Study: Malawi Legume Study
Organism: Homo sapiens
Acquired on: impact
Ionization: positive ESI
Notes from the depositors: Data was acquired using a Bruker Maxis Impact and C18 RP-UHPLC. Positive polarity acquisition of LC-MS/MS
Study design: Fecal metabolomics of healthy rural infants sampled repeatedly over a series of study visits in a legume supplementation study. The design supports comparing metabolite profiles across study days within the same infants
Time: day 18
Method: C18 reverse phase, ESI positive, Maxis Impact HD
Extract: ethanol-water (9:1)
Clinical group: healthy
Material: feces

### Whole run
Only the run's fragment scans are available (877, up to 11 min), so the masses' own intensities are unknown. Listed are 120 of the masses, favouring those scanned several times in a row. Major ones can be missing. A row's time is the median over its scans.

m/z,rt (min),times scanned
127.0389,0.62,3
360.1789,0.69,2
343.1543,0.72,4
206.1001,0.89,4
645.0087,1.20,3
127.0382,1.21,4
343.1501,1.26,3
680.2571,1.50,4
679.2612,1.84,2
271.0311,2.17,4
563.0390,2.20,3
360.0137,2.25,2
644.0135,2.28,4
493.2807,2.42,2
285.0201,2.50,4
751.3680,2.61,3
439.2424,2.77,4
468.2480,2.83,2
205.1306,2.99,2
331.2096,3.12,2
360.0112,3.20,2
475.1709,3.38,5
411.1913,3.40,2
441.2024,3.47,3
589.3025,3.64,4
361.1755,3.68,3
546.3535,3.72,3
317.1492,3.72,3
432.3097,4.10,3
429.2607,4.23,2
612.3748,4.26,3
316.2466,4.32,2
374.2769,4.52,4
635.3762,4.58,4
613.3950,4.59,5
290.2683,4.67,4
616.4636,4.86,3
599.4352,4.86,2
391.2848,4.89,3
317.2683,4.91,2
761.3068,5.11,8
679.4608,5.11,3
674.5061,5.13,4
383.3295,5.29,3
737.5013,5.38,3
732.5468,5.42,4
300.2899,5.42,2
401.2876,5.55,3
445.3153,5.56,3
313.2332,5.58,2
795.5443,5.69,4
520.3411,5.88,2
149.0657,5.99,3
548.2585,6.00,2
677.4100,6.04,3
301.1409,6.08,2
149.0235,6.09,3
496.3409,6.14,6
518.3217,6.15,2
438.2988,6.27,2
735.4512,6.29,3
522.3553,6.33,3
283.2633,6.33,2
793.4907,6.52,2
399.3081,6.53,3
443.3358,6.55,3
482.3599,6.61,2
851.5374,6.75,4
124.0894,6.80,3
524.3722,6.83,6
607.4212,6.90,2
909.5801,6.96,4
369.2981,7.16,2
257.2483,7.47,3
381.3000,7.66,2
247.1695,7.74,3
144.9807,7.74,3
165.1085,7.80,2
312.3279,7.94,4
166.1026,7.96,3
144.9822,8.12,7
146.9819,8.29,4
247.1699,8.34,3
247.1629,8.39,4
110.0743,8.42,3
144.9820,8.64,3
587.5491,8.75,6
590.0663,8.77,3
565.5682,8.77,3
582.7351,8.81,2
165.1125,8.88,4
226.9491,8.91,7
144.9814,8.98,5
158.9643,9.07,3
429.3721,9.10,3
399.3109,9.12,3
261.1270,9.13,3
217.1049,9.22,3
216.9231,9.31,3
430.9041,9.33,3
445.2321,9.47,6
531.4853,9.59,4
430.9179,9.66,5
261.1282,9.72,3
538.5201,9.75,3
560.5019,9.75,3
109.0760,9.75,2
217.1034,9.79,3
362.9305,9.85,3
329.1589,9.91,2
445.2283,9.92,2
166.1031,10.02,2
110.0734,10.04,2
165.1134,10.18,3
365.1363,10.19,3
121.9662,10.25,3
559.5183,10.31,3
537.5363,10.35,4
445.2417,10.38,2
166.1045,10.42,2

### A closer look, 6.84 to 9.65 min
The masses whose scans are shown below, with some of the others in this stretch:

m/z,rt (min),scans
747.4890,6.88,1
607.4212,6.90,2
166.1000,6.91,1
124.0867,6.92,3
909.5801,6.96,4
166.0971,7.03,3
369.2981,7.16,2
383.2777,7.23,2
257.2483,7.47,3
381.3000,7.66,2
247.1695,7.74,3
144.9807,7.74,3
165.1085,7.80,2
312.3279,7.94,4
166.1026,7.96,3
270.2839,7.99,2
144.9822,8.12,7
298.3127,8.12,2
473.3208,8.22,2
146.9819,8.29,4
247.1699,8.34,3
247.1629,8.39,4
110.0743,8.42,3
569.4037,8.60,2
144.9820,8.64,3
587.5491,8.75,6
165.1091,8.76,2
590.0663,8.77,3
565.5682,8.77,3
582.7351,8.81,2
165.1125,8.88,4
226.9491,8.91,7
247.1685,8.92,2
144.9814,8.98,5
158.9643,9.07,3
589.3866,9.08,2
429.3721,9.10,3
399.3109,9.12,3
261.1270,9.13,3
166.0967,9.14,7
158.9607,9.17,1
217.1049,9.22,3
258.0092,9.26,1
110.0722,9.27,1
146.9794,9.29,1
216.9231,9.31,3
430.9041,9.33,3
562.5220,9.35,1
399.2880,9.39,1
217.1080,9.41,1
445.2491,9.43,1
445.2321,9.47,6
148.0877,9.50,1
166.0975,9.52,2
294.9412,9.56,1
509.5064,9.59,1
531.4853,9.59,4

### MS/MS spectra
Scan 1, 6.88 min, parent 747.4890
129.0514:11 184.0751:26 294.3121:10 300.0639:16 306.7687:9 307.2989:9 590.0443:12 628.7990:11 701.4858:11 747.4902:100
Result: Mass differences fit CH2O2 to 701.4858.

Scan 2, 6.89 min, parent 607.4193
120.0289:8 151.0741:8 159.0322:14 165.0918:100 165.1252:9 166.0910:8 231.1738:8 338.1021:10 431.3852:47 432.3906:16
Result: Ion formula probably C35H59O8+. Confidence 0.84.
Annotated peaks:
- 151.0741 C9H11O2+
- 165.0918 C10H13O2+
- 231.1738 C16H23O+
- 431.3852 C29H51O2+ (loss of C6H8O6)

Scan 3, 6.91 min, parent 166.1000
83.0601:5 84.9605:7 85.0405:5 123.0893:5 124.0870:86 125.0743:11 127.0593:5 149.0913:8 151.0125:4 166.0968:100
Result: By mass alone: 85.0405 C3H5N2O+.

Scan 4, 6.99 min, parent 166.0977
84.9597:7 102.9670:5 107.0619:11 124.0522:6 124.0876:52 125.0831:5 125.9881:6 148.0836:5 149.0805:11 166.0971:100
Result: C8H12N3O+; most likely C8H11N3O as [M+H]+. No structure assigned. Confidence 0.75.
Annotated peaks:
- 124.0876 C6H10N3+ (loss of C2H2O)
- 166.0971 C8H12N3O+ precursor

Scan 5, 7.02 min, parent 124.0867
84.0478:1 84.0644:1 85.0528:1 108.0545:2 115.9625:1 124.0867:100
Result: C6H10N3+; most likely C6H9N3 as [M+H]+. No structure assigned.

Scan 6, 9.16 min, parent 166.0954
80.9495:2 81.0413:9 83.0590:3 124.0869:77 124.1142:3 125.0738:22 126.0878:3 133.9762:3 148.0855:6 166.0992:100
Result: Candidate ion formulas, none certain: C6H13N3NaO+ 0.10.

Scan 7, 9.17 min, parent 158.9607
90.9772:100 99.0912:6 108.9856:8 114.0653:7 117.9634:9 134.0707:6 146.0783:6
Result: Likely inorganic or metal-containing ion. Confidence 0.80.

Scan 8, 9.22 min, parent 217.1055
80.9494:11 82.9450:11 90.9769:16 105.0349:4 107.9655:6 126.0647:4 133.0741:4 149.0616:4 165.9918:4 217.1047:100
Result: Likely inorganic or metal-containing ion. This scan alone may not settle the call. Confidence 0.71.

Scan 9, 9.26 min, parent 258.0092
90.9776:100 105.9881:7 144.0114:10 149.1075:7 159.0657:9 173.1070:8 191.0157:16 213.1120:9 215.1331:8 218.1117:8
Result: Likely inorganic or metal-containing ion. Confidence 0.80.

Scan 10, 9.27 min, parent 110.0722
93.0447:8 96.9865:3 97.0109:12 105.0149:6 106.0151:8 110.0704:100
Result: C5H8N3+; most likely C5H7N3 as [M+H]+. No structure assigned.

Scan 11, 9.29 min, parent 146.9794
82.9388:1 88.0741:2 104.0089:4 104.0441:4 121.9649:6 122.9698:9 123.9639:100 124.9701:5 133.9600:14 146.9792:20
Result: Likely inorganic or metal-containing ion. Confidence 0.80.

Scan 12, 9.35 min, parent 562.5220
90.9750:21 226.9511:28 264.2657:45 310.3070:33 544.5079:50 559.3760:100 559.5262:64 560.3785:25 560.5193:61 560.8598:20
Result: Composition C36H68NO3+; not identified further. This scan alone may not settle the call. Some main peaks are unassigned, so the spectrum may be mixed.

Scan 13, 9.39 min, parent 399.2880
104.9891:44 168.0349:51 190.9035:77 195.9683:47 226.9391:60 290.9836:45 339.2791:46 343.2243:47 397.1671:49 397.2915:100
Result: Mass differences fit C4H8 to 343.2243.

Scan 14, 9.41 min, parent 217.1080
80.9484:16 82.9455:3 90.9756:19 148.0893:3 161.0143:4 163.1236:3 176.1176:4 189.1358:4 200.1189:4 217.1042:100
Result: Likely inorganic or metal-containing ion. This scan alone may not settle the call. Confidence 0.77.

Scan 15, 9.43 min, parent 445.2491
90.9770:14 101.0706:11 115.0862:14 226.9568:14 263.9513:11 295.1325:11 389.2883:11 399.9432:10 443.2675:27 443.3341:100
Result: By mass alone: 115.0862 C5H11N2O+, 101.0706 C4H9N2O+.

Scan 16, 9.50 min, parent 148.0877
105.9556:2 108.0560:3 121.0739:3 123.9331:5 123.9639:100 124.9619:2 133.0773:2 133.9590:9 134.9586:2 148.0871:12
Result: Ion formula probably C8H10N3+. Another ion of the same compound would help confirm this. Some main peaks are unassigned, so the spectrum may be mixed.

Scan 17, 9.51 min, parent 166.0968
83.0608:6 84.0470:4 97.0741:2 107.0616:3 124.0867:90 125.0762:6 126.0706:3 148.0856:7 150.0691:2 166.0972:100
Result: C8H12N3O+; most likely C8H11N3O as [M+H]+. No structure assigned. This scan alone may not settle the call. Confidence 0.85.
Annotated peaks:
- 83.0608 C4H7N2+ (loss of C4H5NO)
- 124.0867 C6H10N3+ (loss of C2H2O)
- 166.0972 C8H12N3O+ precursor

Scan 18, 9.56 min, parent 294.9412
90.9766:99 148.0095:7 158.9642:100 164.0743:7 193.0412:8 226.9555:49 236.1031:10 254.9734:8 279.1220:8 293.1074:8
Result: Likely salt cluster ion. Confidence 0.97.

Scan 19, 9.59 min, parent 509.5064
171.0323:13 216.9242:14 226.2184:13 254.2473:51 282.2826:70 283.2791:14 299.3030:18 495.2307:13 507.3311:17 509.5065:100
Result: Ion formula probably C32H65N2O2+. This scan alone may not settle the call. Some main peaks are unassigned, so the spectrum may be mixed.

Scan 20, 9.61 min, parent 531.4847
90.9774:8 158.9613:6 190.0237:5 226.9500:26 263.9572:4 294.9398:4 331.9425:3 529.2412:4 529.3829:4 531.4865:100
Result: Composition C32H64N2NaO2+; not identified further. Another ion of the same compound would help confirm this.

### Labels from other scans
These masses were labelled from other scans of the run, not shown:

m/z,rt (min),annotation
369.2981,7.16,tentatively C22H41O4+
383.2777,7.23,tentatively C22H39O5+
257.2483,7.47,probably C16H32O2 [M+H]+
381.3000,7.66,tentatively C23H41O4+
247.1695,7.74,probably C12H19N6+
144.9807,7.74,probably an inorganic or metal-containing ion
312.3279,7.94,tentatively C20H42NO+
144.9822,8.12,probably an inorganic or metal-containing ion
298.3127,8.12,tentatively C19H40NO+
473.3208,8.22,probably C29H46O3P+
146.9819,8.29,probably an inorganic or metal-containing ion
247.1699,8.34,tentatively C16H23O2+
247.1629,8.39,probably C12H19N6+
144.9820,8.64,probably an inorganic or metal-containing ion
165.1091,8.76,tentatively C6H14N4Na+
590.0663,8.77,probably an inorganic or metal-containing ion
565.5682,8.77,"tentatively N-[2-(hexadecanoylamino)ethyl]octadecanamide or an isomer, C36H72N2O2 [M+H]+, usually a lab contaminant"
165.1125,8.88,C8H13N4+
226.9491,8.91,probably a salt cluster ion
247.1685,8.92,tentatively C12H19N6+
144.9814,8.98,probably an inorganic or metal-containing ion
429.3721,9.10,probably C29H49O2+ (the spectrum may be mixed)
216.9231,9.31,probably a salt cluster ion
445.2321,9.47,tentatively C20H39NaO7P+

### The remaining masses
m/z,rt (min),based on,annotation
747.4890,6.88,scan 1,unknown
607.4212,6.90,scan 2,tentatively C35H59O8+
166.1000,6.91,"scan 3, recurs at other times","unknown (perhaps background, or a peak's tail)"
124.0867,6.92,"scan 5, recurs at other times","probably C6H9N3 [M+H]+ (perhaps background, or a peak's tail)"
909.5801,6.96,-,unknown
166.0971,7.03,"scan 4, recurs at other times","probably C8H11N3O [M+H]+ (perhaps background, or a peak's tail)"
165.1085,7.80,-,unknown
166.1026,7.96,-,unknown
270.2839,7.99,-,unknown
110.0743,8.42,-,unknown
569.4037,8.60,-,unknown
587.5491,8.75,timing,"probably [M+Na]+ of the molecule that gives 565.5682 (tentatively N-[2-(hexadecanoylamino)ethyl]octadecanamide or an isomer), usually a lab contaminant"
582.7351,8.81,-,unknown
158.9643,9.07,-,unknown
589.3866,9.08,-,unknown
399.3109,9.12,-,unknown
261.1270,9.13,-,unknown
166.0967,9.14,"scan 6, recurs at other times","unknown (perhaps background, or a peak's tail)"
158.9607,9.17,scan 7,probably an inorganic or metal-containing ion
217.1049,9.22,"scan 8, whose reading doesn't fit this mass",unknown
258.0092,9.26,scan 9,probably an inorganic or metal-containing ion
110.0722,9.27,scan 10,probably C5H7N3 [M+H]+
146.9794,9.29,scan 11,probably an inorganic or metal-containing ion
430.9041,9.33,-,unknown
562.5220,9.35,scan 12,probably C36H68NO3+ (the spectrum may be mixed)
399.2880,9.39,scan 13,unknown
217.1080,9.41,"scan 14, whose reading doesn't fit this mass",unknown
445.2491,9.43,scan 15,unknown
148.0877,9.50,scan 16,tentatively C8H10N3+ (the spectrum may be mixed)
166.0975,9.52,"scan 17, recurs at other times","probably C8H11N3O [M+H]+ (perhaps background, or a peak's tail)"
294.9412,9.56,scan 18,probably a salt cluster ion
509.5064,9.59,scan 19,tentatively C32H65N2O2+ (the spectrum may be mixed)
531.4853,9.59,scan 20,probably C32H64N2NaO2+

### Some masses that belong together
- At 8.77 min, 2 masses probably come from one molecule, tentatively N-[2-(hexadecanoylamino)ethyl]octadecanamide or an isomer (C36H72N2O2), usually a lab contaminant: 565.5682 [M+H]+ and 587.5491 [M+Na]+.